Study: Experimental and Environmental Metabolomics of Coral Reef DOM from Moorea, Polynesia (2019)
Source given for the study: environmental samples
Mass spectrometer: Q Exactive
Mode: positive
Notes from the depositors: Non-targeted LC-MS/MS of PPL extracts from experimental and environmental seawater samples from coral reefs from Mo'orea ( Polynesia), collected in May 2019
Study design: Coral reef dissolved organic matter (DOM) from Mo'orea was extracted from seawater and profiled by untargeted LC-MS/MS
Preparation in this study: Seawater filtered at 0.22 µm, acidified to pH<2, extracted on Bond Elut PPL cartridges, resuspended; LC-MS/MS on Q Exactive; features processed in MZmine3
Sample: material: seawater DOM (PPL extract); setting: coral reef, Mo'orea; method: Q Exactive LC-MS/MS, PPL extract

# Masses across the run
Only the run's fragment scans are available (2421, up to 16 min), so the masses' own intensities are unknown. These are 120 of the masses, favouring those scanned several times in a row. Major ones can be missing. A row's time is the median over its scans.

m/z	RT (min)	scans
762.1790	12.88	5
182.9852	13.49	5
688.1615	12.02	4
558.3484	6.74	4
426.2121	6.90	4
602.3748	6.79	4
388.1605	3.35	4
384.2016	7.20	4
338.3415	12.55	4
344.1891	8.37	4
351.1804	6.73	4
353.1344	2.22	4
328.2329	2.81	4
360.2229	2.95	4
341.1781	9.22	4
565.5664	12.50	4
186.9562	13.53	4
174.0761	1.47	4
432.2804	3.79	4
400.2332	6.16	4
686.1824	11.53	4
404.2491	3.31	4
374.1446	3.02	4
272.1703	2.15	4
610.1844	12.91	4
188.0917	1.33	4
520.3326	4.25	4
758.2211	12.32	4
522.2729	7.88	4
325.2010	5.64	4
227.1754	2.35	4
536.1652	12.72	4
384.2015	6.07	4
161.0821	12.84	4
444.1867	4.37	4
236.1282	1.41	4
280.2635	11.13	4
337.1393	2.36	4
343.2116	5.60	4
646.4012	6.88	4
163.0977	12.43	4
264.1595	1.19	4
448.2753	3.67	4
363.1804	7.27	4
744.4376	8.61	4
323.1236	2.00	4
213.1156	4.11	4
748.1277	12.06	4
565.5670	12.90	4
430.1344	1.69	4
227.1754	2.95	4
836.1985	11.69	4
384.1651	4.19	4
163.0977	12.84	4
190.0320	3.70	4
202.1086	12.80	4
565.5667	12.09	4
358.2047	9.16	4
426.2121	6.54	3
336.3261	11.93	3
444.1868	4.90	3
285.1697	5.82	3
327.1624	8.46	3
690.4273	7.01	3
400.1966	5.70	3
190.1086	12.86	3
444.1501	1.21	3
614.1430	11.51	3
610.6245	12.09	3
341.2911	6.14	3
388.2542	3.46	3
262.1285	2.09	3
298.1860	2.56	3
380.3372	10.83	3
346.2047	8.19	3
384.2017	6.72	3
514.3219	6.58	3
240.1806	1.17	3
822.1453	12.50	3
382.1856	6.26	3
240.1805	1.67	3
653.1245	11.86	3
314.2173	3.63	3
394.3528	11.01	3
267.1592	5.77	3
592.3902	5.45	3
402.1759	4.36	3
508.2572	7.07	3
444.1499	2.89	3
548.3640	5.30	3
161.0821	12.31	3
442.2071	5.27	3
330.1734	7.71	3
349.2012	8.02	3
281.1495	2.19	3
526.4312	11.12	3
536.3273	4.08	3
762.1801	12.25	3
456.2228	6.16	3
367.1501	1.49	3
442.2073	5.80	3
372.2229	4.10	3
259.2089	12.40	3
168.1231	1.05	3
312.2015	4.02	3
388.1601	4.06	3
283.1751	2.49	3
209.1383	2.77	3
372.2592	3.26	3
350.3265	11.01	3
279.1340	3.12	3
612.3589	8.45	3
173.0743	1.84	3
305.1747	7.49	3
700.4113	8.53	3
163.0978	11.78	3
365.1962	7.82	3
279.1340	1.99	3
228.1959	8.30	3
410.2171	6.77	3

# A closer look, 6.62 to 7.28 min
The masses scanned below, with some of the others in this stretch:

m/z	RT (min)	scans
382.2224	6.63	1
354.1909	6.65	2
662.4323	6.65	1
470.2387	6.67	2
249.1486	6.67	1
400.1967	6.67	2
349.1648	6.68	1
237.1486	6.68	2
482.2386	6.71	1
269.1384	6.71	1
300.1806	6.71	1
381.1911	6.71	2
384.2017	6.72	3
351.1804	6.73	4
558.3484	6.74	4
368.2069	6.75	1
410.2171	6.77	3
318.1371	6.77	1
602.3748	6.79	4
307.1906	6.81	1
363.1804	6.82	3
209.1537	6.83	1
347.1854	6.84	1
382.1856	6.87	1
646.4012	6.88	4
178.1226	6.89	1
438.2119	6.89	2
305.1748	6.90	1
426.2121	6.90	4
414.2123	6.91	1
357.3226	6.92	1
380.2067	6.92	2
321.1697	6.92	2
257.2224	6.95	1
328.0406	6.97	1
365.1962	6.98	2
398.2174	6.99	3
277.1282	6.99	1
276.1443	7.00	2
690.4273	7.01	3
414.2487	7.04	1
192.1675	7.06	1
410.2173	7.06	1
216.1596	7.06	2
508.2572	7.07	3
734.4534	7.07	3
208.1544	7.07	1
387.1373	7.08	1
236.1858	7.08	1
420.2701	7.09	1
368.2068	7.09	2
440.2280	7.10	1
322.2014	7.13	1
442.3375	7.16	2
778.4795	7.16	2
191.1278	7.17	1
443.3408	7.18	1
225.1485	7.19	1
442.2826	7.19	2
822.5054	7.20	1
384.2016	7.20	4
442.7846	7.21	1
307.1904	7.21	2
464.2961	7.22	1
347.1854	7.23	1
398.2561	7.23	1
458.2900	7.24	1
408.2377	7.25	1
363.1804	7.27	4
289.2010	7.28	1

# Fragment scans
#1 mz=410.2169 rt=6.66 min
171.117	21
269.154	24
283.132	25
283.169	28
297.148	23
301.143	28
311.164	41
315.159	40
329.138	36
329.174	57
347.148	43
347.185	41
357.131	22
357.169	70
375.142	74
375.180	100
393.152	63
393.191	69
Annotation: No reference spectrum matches. No confident formula. Neutral losses: NH3 to 393.191, H2O + NH3 to 375.180. Low-mass fragments fit 171.117 C13H15+.

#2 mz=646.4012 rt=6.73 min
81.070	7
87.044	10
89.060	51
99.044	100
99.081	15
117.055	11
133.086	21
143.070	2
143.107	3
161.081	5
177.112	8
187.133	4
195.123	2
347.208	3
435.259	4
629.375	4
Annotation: Likely formula C29H56O14 ([M+NH4]+, ion C29H60NO14+). (p = 0.98). Likely class: Carboxylic acids and derivatives.
Possible structures for C29H56O14 [M+NH4]+ (probability): 0.21 C#CCOCCOCCOCCOCCOCCOCCOCCOCCOCCOCCOCCOCCOCCO | 0.79 not listed

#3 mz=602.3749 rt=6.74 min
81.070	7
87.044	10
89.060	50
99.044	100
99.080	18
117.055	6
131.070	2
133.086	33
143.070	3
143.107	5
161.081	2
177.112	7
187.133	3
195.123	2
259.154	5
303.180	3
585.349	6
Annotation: Likely formula C27H52O13 ([M+NH4]+, ion C27H56NO13+). (p = 1.00)

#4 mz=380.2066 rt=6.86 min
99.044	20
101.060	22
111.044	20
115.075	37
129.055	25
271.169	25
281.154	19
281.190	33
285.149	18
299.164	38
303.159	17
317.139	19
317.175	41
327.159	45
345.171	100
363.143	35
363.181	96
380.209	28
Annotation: Likely formula C20H26O6 ([M+NH4]+, ion C20H30NO6+). (p = 0.94)

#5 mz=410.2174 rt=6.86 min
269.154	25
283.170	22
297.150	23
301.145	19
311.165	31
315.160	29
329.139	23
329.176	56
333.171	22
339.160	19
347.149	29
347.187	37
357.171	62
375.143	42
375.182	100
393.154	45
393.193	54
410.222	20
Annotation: Likely formula C21H28O7 ([M+NH4]+, ion C21H32NO7+). (p = 0.97)

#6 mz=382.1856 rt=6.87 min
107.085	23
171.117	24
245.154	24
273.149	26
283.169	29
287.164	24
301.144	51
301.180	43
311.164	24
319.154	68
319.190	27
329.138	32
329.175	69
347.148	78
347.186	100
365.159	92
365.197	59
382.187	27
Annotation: Likely formula C19H24O7 ([M+NH4]+, ion C19H28NO7+). (p = 0.95)

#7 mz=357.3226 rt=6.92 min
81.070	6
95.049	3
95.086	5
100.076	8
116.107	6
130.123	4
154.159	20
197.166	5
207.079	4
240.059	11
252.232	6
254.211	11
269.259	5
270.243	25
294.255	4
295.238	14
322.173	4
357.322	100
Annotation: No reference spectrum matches. Candidate ion formulas, none certain: C19H41N4O2+ 0.27. Low-mass fragments fit 154.159 C10H20N+, 116.107 C6H14NO+, 100.076 C5H10NO+, 95.086 C7H11+, 81.070 C6H9+.

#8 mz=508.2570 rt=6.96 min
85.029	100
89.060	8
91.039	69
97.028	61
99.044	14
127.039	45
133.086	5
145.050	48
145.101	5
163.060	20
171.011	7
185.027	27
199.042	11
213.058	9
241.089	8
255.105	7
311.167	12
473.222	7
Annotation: Likely formula C23H38O9S ([M+NH4]+, ion C23H42NO9S+). (p = 0.70).
Possible structures for C23H38O9S [M+NH4]+ (probability): 0.16 O=S(=O)(O)c1ccc(CCCCCCCCCCCOC2OC(CO)C(O)C(O)C2O)cc1 (in silico) | 0.84 not listed

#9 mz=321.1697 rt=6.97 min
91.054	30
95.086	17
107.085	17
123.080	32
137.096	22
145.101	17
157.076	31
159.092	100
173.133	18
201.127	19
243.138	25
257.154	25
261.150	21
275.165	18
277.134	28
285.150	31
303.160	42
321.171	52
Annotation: Ion formula C18H25O5+; adduct and structure open. (p = 1.00)

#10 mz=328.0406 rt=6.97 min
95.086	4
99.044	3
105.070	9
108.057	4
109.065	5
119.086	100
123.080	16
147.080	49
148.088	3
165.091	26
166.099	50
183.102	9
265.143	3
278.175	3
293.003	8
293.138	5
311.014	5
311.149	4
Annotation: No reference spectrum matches. Candidate ion formulas, none certain: C14H15ClNO4S+ 0.35. Low-mass fragments fit 123.080 C8H11O+, 119.086 C9H11+, 105.070 C8H9+.

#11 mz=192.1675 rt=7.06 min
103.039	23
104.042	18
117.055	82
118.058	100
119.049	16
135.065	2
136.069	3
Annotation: Best ion formula, uncertain: C10H23O3+. The selected precursor is its M+1 isotope peak.

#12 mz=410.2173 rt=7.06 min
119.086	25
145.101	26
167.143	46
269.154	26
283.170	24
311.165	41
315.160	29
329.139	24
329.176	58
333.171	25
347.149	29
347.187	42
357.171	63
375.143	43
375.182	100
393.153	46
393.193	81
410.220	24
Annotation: Likely formula C21H28O7 ([M+NH4]+, ion C21H32NO7+). (p = 0.95)

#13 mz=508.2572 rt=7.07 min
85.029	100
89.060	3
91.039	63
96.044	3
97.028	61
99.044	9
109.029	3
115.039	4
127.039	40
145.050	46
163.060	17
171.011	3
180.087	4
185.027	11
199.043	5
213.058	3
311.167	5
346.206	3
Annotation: Likely formula C23H38O9S ([M+NH4]+, ion C23H42NO9S+). (p = 0.70).
Possible structures for C23H38O9S [M+NH4]+ (probability): 0.16 O=S(=O)(O)c1ccc(CCCCCCCCCCCOC2OC(CO)C(O)C(O)C2O)cc1 (in silico) | 0.84 not listed

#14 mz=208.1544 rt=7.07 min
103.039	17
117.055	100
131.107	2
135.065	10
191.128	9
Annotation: Likely formula C9H18O4 ([M+NH4]+, ion C9H22NO4+). Much of the strong signal is not assigned to this ion.

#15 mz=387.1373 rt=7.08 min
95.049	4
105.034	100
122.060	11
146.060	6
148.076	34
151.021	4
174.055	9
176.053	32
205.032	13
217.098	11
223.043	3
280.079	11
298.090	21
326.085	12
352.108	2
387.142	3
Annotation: Likely formula C20H22N2O4S ([M+H]+, ion C20H23N2O4S+). (p = 0.90)

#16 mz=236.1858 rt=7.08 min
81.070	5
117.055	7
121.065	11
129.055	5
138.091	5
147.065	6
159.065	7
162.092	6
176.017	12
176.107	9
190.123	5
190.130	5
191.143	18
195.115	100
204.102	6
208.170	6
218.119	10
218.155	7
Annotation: Ion formula C11H26NO4+; adduct and structure open. A better scan would help confirm this.

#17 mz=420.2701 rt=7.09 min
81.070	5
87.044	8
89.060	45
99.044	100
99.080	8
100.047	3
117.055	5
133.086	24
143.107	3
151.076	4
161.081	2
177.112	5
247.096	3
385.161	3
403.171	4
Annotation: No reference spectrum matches. Candidate ion formulas, none certain: C19H38N3O7+ 0.10. Low-mass fragments fit 133.086 C6H13O3+, 99.080 C6H11O+, 99.044 C5H7O2+, 89.060 C4H9O2+, 87.044 C4H7O2+. Commonly read as 133.086 (polyethylene glycol unit), 89.060 (polyethylene glycol unit), though other structures fit.

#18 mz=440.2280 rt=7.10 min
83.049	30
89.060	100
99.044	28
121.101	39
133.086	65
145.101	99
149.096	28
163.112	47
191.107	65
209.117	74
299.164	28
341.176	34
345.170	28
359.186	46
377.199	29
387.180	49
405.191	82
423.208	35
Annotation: Likely formula C22H30O8 ([M+NH4]+, ion C22H34NO8+). (p = 0.89)

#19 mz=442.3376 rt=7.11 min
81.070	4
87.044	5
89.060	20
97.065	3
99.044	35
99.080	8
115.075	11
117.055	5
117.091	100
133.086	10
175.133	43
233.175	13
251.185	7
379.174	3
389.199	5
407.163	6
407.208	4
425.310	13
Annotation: [M+NH4]+ of C21H44O8; a weak lead is PPG (7), CC(O)COC(C)COC(C)COC(C)COC(C)COC(C)COC(C)CO or something close to it. (p = 0.56).
Possible structures for C21H44O8 [M+NH4]+ (probability): 0.08 PPG (7), CC(O)COC(C)COC(C)COC(C)COC(C)COC(C)COC(C)CO | 0.03 OCCCOCCCOCCCOCCCOCCCOCCCOCCCO | 0.89 not listed

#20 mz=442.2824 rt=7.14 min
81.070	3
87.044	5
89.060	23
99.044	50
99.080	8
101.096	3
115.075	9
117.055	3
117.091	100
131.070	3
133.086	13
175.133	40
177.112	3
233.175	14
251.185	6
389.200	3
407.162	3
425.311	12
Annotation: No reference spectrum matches. No confident formula. Low-mass fragments fit 133.086 C6H13O3+, 117.091 C6H13O2+, 115.075 C6H11O2+, 99.044 C5H7O2+, 89.060 C4H9O2+. Commonly read as 89.060 (polyethylene glycol unit), though other structures fit.

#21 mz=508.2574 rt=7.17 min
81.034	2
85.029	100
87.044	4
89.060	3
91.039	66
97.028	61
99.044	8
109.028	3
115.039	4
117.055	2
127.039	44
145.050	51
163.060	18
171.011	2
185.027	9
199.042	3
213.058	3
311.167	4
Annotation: Likely formula C23H38O9S ([M+NH4]+, ion C23H42NO9S+). (p = 0.70).
Possible structures for C23H38O9S [M+NH4]+ (probability): 0.16 O=S(=O)(O)c1ccc(CCCCCCCCCCCOC2OC(CO)C(O)C(O)C2O)cc1 (in silico) | 0.84 not listed

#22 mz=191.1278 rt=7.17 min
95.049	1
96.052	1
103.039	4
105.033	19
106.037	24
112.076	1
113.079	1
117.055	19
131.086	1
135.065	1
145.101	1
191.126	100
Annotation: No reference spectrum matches. No confident formula. Low-mass fragments fit 117.055 C5H9O3+, 103.039 C4H7O3+.

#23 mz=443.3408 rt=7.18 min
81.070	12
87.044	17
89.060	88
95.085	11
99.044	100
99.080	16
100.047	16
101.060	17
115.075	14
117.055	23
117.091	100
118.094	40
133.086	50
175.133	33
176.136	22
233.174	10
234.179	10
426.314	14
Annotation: [M+NH4]+ of C21H44O8; a weak lead is PPG (7), CC(O)COC(C)COC(C)COC(C)COC(C)COC(C)COC(C)CO or something close to it. The selected precursor is its M+1 isotope peak. (p = 0.54)

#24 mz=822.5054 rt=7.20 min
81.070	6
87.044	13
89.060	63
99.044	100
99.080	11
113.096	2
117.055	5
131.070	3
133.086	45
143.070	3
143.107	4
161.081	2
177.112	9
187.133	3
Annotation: Likely formula C37H72O18 ([M+NH4]+, ion C37H76NO18+). (p = 0.90)

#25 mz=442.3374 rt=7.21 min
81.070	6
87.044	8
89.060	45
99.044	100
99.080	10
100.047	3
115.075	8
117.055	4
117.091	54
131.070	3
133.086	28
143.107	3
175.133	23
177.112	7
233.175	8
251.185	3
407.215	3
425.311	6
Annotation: [M+NH4]+ of C21H44O8; a weak lead is PPG (7), CC(O)COC(C)COC(C)COC(C)COC(C)COC(C)COC(C)CO or something close to it. (p = 0.56)

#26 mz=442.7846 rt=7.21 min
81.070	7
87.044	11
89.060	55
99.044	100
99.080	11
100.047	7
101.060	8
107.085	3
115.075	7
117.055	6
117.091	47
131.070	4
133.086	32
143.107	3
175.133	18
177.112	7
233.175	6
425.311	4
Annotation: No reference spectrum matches. No confident formula. Low-mass fragments fit 133.086 C6H13O3+, 117.091 C6H13O2+, 99.044 C5H7O2+, 89.060 C4H9O2+, 87.044 C4H7O2+. Commonly read as 133.086 (polyethylene glycol unit), 89.060 (polyethylene glycol unit), though other structures fit.

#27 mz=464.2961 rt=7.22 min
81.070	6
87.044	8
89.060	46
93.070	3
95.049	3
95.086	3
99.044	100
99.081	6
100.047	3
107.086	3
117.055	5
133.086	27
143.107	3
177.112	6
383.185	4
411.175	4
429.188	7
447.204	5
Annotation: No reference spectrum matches. No confident formula. Low-mass fragments fit 133.086 C6H13O3+, 99.081 C6H11O+, 99.044 C5H7O2+, 89.060 C4H9O2+, 87.044 C4H7O2+. Commonly read as 133.086 (polyethylene glycol unit), 89.060 (polyethylene glycol unit), though other structures fit.

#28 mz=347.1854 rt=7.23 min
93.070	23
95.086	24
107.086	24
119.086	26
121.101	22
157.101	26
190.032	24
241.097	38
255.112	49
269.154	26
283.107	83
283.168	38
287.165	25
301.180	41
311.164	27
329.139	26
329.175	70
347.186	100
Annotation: Ion formula C20H27O5+; adduct and structure open. (p = 1.00)

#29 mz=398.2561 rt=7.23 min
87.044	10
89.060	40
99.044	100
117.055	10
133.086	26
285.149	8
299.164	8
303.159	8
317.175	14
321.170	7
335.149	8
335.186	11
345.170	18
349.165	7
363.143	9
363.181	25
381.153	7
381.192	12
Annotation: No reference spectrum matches. No confident formula. Low-mass fragments fit 133.086 C6H13O3+, 117.055 C5H9O3+, 99.044 C5H7O2+, 89.060 C4H9O2+, 87.044 C4H7O2+. Commonly read as 133.086 (polyethylene glycol unit), 89.060 (polyethylene glycol unit), though other structures fit.

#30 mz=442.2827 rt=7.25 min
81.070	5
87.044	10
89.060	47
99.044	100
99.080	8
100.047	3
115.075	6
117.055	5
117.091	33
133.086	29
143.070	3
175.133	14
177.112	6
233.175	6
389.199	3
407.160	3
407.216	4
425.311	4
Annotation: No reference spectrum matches. Candidate ion formulas, none certain: C20H44NO7S+ 0.10. Low-mass fragments fit 133.086 C6H13O3+, 117.091 C6H13O2+, 99.044 C5H7O2+, 89.060 C4H9O2+, 87.044 C4H7O2+. Commonly read as 133.086 (polyethylene glycol unit), 89.060 (polyethylene glycol unit), though other structures fit.

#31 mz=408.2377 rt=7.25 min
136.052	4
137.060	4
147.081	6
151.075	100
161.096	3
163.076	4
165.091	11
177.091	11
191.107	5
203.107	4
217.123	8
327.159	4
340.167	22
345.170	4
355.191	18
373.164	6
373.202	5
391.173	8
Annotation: Tentatively 2,3-bis[(3,4-dimethoxyphenyl)methyl]butane-1,4-diol, COc1ccc(CC(CO)C(CO)Cc2ccc(OC)c(OC)c2)cc1OC (C22H30O6, [M+NH4]+). (p = 0.51). Likely class: Dibenzylbutane lignans.
Possible structures for C22H30O6 [M+NH4]+ (probability): 0.51 2,3-bis[(3,4-dimethoxyphenyl)methyl]butane-1,4-diol, COc1ccc(CC(CO)C(CO)Cc2ccc(OC)c(OC)c2)cc1OC | 0.49 not listed

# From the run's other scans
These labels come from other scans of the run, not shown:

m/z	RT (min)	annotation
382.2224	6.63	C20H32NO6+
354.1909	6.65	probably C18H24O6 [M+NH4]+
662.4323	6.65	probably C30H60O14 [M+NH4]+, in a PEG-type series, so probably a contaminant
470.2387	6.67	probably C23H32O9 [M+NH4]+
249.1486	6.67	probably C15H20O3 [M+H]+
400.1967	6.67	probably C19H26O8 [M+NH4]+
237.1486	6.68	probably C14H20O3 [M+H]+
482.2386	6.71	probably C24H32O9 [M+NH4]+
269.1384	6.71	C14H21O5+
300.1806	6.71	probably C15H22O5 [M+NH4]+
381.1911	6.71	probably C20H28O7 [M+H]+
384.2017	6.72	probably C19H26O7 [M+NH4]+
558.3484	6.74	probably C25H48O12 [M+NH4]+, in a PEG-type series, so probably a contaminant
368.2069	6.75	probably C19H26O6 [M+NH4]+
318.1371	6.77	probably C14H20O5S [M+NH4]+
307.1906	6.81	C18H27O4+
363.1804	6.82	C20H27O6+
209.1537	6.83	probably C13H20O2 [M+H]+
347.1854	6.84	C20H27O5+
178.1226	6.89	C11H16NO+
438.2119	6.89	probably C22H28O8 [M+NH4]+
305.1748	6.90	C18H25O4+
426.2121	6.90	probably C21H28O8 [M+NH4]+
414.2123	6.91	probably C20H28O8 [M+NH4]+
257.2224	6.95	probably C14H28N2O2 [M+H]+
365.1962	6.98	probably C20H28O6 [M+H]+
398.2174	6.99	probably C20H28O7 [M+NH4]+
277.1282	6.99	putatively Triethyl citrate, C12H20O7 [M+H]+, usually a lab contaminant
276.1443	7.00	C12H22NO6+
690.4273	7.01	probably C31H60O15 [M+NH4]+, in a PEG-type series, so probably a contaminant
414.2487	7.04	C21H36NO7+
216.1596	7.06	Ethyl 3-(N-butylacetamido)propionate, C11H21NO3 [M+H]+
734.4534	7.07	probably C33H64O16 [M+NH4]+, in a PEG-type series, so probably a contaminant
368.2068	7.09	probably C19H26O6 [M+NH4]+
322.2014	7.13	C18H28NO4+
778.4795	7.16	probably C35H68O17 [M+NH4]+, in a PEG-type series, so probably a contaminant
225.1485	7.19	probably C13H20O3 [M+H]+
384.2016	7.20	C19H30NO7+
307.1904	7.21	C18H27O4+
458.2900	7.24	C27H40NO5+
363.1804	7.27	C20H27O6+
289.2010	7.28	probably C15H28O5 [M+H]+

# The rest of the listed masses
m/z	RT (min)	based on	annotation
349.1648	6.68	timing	probably [M+H-H2O]+ of the molecule that gives 384.2017 (C19H26O7)
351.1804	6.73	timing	probably [M+H]+ of the molecule that gives 368.2069 (C19H26O6)
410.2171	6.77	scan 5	probably C21H28O7 [M+NH4]+
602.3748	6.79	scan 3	probably C27H52O13 [M+NH4]+, in a PEG-type series, so probably a contaminant
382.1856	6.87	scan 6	probably C19H24O7 [M+NH4]+
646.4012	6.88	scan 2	probably C29H56O14 [M+NH4]+, in a PEG-type series, so probably a contaminant
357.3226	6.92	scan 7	unknown
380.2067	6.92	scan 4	probably C20H26O6 [M+NH4]+
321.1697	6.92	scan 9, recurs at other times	C18H25O5+ (perhaps background, or a peak's tail)
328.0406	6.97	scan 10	unknown
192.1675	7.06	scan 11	perhaps an isotope peak of C10H23O3+
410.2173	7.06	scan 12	probably C21H28O7 [M+NH4]+
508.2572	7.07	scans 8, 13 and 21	probably C23H38O9S [M+NH4]+
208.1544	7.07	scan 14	probably C9H18O4 [M+NH4]+ (the spectrum may be mixed)
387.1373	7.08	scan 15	probably C20H22N2O4S [M+H]+
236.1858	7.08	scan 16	probably C11H26NO4+
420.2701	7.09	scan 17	unknown
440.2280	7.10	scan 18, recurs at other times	probably C22H30O8 [M+NH4]+ (perhaps background, or a peak's tail)
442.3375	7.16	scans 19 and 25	tentatively PPG (7) or an isomer, C21H44O8 [M+NH4]+, usually a lab contaminant
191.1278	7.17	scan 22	unknown
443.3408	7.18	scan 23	perhaps an isotope peak of C21H48NO8+
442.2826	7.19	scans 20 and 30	unknown
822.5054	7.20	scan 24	probably C37H72O18 [M+NH4]+, in a PEG-type series, so probably a contaminant
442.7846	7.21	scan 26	unknown
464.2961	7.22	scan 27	unknown
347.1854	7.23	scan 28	C20H27O5+
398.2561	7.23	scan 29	unknown
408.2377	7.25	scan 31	tentatively 2,3-bis[(3,4-dimethoxyphenyl)methyl]butane-1,4-diol, C22H30O6 [M+NH4]+

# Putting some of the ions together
- At 6.72 min, 2 masses probably come from one molecule, C19H26O7: 384.2017 [M+NH4]+ and 349.1648 [M+H-H2O]+.
- At 6.75 min, 2 masses probably come from one molecule, C19H26O6: 368.2069 [M+NH4]+ and 351.1804 [M+H]+.